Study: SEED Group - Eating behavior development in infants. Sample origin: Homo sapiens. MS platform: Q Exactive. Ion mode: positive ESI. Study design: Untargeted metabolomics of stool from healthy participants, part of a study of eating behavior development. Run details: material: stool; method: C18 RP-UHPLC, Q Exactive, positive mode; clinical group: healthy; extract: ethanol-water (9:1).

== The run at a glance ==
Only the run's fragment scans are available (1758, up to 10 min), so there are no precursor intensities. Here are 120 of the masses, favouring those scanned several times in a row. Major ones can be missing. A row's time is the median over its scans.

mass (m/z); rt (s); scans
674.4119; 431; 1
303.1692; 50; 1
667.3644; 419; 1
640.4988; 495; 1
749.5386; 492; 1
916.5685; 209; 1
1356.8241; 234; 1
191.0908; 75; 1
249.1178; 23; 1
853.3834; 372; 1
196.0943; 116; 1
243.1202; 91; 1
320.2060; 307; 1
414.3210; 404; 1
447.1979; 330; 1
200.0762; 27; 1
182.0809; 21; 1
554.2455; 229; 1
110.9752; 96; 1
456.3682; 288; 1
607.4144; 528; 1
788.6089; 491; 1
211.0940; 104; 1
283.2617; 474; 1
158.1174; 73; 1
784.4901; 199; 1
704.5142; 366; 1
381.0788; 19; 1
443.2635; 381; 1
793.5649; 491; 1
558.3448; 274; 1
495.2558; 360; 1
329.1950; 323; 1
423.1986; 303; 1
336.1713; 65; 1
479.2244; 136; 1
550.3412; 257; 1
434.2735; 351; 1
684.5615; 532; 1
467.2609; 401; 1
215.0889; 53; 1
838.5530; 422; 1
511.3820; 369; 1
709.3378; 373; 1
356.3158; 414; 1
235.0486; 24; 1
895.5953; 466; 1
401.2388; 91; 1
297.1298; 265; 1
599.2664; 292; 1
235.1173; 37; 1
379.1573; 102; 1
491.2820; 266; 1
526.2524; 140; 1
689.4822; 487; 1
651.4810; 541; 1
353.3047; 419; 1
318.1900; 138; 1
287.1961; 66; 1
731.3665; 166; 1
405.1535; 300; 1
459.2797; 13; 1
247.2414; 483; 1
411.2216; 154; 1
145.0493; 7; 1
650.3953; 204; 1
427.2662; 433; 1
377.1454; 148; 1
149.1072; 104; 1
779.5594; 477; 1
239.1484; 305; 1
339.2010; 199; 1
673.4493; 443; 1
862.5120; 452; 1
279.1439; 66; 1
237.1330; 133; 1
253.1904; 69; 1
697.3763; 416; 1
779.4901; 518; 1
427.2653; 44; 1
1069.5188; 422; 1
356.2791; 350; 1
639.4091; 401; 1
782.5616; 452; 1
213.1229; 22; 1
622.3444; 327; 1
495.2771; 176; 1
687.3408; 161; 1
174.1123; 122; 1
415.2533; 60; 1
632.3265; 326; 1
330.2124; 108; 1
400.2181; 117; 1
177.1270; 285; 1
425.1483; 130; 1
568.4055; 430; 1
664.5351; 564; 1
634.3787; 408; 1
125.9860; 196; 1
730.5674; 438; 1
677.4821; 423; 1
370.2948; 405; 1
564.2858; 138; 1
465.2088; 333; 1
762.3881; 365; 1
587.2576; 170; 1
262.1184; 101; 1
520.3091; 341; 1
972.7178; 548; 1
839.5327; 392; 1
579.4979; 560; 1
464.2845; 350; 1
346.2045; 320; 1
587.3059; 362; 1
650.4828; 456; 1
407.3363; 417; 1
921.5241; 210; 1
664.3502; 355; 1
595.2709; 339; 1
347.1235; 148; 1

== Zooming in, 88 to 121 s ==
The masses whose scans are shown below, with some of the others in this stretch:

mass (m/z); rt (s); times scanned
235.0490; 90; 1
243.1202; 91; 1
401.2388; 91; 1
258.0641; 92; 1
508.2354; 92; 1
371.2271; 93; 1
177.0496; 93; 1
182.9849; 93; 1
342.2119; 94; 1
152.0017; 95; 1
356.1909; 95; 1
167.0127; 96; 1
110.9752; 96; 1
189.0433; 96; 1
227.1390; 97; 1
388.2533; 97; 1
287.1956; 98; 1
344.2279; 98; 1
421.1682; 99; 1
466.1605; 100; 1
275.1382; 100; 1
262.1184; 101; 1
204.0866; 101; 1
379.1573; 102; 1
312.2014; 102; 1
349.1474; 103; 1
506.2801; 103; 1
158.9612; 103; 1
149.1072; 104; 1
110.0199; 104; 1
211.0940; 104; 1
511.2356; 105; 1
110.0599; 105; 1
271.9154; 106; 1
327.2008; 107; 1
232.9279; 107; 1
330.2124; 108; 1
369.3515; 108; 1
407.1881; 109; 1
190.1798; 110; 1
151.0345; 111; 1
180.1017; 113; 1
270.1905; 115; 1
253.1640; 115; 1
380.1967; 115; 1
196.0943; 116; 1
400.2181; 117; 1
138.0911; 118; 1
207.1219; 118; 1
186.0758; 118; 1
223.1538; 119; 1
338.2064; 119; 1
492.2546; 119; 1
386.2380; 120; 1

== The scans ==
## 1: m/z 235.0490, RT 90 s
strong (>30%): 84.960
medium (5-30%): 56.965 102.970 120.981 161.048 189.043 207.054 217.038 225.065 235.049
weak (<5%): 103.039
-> Probably not a sample metabolite as such: calcium adduct ion, CaC7H15O6+. Estimated probability 0.77.

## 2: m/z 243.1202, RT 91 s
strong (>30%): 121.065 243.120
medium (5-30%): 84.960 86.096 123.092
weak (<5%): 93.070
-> Tentative composition C10H20NaO5+. This ion alone may not settle the call. Estimated probability 0.84.
Peaks: 93.070: C7H9+; 121.065: C8H9O+; 243.120: C10H20NaO5+ precursor

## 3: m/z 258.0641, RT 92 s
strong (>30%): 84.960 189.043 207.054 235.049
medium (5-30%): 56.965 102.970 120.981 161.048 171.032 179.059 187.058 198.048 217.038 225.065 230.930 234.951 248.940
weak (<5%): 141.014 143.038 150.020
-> Probably not a sample metabolite as such: calcium adduct ion, CaC9H16NO5+. Estimated probability 0.54.

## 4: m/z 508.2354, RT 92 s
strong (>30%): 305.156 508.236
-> Tentative composition C20H39NNaO12+. Estimated probability 0.57.
Candidates for C20H39NO12 [M+Na]+, with the chance of each: 10% CC(=O)NC1C(OCCOCCOCCOCCOCCOCCO)OC(CO)C(O)C1O (in silico); 90% something else
Peaks: 305.156: C12H26NaO7+; 508.236: C20H39NNaO12+ precursor

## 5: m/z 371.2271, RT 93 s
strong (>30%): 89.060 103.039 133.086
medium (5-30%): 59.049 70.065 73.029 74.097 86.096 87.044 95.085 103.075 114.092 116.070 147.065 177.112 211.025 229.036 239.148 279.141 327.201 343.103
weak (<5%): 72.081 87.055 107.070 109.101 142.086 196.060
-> [M+H]+ of C16H34O9; best candidate, uncertain: Octaethylene glycol, OCCOCCOCCOCCOCCOCCOCCOCCO. Estimated probability 0.69. Likely class: Organooxygen compounds.
Candidates for C16H34O9 [M+H]+, with the chance of each: 69% Octaethylene glycol, OCCOCCOCCOCCOCCOCCOCCOCCO; 31% something else
Peaks: 59.049: C3H7O+; 73.029: C3H5O2+; 87.044: C4H7O2+; 89.060: C4H9O2+; 95.085: C7H11+; 103.039: C4H7O3+; 103.075: C5H11O2+; 107.070: C4H11O3+; 109.101: C8H13+; 147.065: C6H11O4+; 177.112: C8H17O4+; 239.148: C10H23O6+; 327.201: C14H31O8+

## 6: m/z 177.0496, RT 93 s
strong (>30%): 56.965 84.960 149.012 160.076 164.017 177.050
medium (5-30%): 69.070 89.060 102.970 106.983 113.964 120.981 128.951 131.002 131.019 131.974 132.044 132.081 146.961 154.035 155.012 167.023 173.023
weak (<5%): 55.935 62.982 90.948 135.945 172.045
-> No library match. Formula: undetermined.

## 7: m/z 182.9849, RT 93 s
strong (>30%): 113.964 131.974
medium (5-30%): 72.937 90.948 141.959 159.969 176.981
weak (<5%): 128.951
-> Likely inorganic or metal-containing ion. Estimated probability 0.80.

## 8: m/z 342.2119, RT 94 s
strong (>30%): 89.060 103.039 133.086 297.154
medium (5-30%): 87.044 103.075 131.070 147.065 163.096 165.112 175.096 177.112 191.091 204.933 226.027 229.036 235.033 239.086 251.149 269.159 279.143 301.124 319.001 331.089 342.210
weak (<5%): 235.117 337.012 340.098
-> Tentatively CCOC(=O)COCCOCCOCCOCCOCCO or a related isomer (C14H28O8, [M+NH4]+). Estimated probability 0.51.
Candidates for C14H28O8 [M+NH4]+, with the chance of each: 42% CCOC(=O)COCCOCCOCCOCCOCCO; 58% something else
Peaks: 87.044: C4H7O2+; 89.060: C4H9O2+; 103.039: C4H7O3+; 103.075: C5H11O2+; 131.070: C6H11O3+; 147.065: C6H11O4+; 163.096: C7H15O4+; 165.112: C7H17O4+; 175.096: C8H15O4+; 177.112: C8H17O4+; 251.149: C11H23O6+; 269.159: C11H25O7+; 279.143: C12H23O7+; 297.154: C12H25O8+; 342.210: C14H32NO8+ precursor

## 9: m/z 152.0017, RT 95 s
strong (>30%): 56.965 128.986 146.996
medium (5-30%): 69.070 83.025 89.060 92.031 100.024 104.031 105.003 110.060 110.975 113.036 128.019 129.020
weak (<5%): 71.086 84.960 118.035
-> Likely metal adduct ion. Estimated probability 0.70.

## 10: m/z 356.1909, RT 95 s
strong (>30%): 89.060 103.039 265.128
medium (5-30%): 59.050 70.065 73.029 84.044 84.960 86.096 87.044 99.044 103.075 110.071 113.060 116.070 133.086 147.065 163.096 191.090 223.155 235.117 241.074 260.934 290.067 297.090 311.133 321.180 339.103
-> Tentative composition C14H30NO9+. Estimated probability 0.73.
Candidates for C14H26O9 [M+NH4]+, with the chance of each: 34% O=C(O)CCOCCOCCOCCOCCOCCC(=O)O; 16% O=C(O)COCCOCCOCCOCC1OCCC(O)C1O; 50% something else
Peaks: 59.050: C3H7O+; 73.029: C3H5O2+; 87.044: C4H7O2+; 89.060: C4H9O2+; 99.044: C5H7O2+; 103.039: C4H7O3+; 103.075: C5H11O2+; 113.060: C6H9O2+; 147.065: C6H11O4+; 163.096: C7H15O4+; 191.090: C8H15O5+; 223.155: C10H23O5+; 235.117: C10H19O6+; 265.128: C11H21O7+; 311.133: C12H23O9+

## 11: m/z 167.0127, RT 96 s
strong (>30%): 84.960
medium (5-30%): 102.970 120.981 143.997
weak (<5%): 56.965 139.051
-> Likely inorganic or metal-containing ion. Estimated probability 0.80.

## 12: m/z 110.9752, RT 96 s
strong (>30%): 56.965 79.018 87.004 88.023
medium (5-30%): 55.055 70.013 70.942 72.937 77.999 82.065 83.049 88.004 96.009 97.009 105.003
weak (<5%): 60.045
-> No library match. Formula: undetermined.

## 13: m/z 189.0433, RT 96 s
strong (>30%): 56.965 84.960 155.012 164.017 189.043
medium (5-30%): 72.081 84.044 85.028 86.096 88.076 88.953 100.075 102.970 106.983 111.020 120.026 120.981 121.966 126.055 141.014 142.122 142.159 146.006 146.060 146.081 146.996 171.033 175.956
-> Probably not a sample metabolite as such: calcium adduct ion, CaC7H12NONa+. Estimated probability 0.52.

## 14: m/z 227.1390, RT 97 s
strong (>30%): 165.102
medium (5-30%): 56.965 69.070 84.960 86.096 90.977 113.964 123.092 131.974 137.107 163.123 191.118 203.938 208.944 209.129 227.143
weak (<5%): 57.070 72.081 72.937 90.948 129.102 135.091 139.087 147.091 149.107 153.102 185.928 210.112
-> Tentative composition C11H19N2O3+. Estimated probability 0.78.
Peaks: 57.070: C4H9+; 69.070: C5H9+; 72.081: C4H10N+; 86.096: C5H12N+; 123.092: C7H11N2+; 129.102: C6H13N2O+; 135.091: C8H11N2+; 137.107: C8H13N2+; 139.087: C7H11N2O+; 147.091: C9H11N2+; 149.107: C9H13N2+; 153.102: C8H13N2O+; 163.123: C10H15N2+; 165.102: C9H13N2O+; 191.118: C11H15N2O+; 209.129: C11H17N2O2+; 210.112: C11H16NO3+

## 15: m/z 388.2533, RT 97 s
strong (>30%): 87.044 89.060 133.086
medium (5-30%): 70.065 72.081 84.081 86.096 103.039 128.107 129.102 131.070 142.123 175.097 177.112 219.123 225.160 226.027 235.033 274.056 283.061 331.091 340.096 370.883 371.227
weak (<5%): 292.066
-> Comes out with scan 5, and the two masses fit one molecule, C16H34O9, as [M+H]+ there and [M+NH4]+ here. Likely Octaethylene glycol, OCCOCCOCCOCCOCCOCCOCCOCCO (C16H34O9, [M+NH4]+). Estimated probability 0.83.
Candidates for C16H34O9 [M+NH4]+, with the chance of each: 83% Octaethylene glycol, OCCOCCOCCOCCOCCOCCOCCOCCO; 17% something else
Peaks: 87.044: C4H7O2+; 89.060: C4H9O2+; 103.039: C4H7O3+; 131.070: C6H11O3+; 175.097: C8H15O4+; 177.112: C8H17O4+; 371.227: C16H35O9+

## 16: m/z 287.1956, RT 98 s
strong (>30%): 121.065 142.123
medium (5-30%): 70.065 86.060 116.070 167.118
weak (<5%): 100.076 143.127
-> Likely formula C14H26N2O4 ([M+H]+, ion C14H27N2O4+). This scan alone may not settle the call. Estimated probability 0.74.
Peaks: 70.065: C4H8N+; 86.060: C4H8NO+; 100.076: C5H10NO+; 116.070: C5H10NO2+; 121.065: C8H9O+; 142.123: C8H16NO+; 167.118: C9H15N2O+

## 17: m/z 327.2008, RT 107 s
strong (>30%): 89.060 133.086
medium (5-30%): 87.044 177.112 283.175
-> Ion formula C14H31O8+; adduct and structure open. Estimated probability 1.00. Likely class: Organooxygen compounds.
Peaks: 87.044: C4H7O2+; 89.060: C4H9O2+; 177.112: C8H17O4+; 283.175: C12H27O7+

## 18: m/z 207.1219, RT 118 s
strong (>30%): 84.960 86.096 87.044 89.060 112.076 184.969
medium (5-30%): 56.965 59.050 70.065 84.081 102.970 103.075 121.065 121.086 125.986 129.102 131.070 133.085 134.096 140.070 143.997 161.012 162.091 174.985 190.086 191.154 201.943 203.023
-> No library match. Formula: undetermined. Low-mass fragments fit 134.096 C9H12N+, 131.070 C6H11O3+, 129.102 C6H13N2O+, 121.086 C5H13O3+, 112.076 C6H10NO+, 103.075 C5H11O2+, 89.060 C4H9O2+, 87.044 C4H7O2+, 86.096 C5H12N+, 84.081 C5H10N+, 70.065 C4H8N+, 59.050 C3H7O+. Possible markers: 89.060 (polyethylene glycol unit), 86.096 (leucine or isoleucine immonium), 84.081 (lysine or pipecolate immonium).

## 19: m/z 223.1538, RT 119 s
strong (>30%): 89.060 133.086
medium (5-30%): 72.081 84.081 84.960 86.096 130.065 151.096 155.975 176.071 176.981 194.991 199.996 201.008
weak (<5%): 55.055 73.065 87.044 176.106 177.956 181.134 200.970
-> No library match. Formula: undetermined. Low-mass fragments fit 151.096 C6H15O4+, 89.060 C4H9O2+, 86.096 C5H12N+, 84.081 C5H10N+, 72.081 C4H10N+. Possible markers: 89.060 (polyethylene glycol unit).

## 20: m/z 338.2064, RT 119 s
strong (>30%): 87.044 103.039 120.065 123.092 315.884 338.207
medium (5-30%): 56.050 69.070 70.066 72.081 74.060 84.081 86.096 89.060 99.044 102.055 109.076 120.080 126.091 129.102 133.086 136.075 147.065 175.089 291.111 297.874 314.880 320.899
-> Likely formula C17H27N3O4 ([M+H]+, ion C17H28N3O4+). This scan alone may not settle the call. Estimated probability 0.73.
Candidates for C17H27N3O4 [M+H]+, with the chance of each: 15% CCN(CC)CC(O)COc1cc([N+](=O)[O-])ccc1N1CCCC1; 85% something else
Peaks: 56.050: C3H6N+; 69.070: C5H9+; 70.066: C4H8N+; 72.081: C4H10N+; 74.060: C3H8NO+; 84.081: C5H10N+; 86.096: C5H12N+; 87.044: C4H7O2+; 99.044: C5H7O2+; 102.055: C4H8NO2+; 103.039: C4H7O3+; 109.076: C6H9N2+; 120.065: C4H10NO3+; 120.080: C8H10N+; 123.092: C7H11N2+; 126.091: C7H12NO+; 129.102: C6H13N2O+; 136.075: C8H10NO+; 147.065: C6H11O4+; 338.207: C17H28N3O4+ precursor

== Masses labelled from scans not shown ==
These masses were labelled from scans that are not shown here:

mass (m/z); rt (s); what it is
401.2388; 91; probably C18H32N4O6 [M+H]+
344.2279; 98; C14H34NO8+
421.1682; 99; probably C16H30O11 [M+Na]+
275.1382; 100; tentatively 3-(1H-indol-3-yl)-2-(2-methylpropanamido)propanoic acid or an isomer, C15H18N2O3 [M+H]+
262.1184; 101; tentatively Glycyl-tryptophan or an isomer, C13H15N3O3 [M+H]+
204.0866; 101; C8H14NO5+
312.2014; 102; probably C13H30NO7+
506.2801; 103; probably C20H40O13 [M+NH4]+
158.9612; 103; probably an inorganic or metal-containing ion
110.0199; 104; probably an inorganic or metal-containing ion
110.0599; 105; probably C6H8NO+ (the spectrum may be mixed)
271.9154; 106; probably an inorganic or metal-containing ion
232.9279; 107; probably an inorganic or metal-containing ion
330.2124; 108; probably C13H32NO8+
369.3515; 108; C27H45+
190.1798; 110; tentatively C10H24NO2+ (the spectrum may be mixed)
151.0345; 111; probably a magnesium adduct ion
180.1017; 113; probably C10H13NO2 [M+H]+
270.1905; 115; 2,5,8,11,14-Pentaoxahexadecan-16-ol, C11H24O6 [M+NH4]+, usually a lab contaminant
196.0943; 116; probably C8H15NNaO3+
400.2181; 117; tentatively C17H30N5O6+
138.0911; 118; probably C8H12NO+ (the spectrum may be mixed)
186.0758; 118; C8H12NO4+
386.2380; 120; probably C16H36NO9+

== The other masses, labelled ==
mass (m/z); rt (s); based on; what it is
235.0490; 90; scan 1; probably a calcium adduct ion
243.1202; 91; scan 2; tentatively C10H20NaO5+
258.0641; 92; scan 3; probably a calcium adduct ion
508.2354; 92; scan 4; tentatively C20H39NNaO12+
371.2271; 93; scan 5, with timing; probably [M+H]+ of the molecule that gives 388.2533 (likely Octaethylene glycol), usually a lab contaminant
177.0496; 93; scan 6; unknown
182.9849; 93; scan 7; probably an inorganic or metal-containing ion
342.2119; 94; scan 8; tentatively CCOC(=O)COCCOCCOCCOCCOCCO or an isomer, C14H28O8 [M+NH4]+, usually a lab contaminant
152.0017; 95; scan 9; probably a metal adduct ion
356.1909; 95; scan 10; tentatively C14H30NO9+
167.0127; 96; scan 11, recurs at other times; probably an inorganic or metal-containing ion (perhaps background, or a peak's tail)
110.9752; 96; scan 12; unknown
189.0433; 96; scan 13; probably a calcium adduct ion
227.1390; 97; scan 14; tentatively C11H19N2O3+
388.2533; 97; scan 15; likely Octaethylene glycol, C16H34O9 [M+NH4]+, usually a lab contaminant
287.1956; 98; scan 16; probably C14H26N2O4 [M+H]+
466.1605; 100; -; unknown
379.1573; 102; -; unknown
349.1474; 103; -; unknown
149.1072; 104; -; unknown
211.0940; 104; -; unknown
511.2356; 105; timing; probably [M+Na]+ of the molecule that gives 506.2801 (C20H40O13)
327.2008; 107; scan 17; C14H31O8+
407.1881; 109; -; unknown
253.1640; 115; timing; probably [M+H]+ of the molecule that gives 270.1905 (2,5,8,11,14-Pentaoxahexadecan-16-ol), usually a lab contaminant
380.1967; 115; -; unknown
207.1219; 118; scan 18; unknown
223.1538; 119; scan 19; unknown
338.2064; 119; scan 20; probably C17H27N3O4 [M+H]+
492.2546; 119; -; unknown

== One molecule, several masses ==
- At 97 s, 2 masses probably come from one molecule, likely Octaethylene glycol (C16H34O9), usually a lab contaminant: 388.2533 [M+NH4]+ and 371.2271 [M+H]+.
- At 103 s, 2 masses probably come from one molecule, C20H40O13: 506.2801 [M+NH4]+ and 511.2356 [M+Na]+.
- At 115 s, 2 masses probably come from one molecule, 2,5,8,11,14-Pentaoxahexadecan-16-ol (C11H24O6), usually a lab contaminant: 270.1905 [M+NH4]+ and 253.1640 [M+H]+.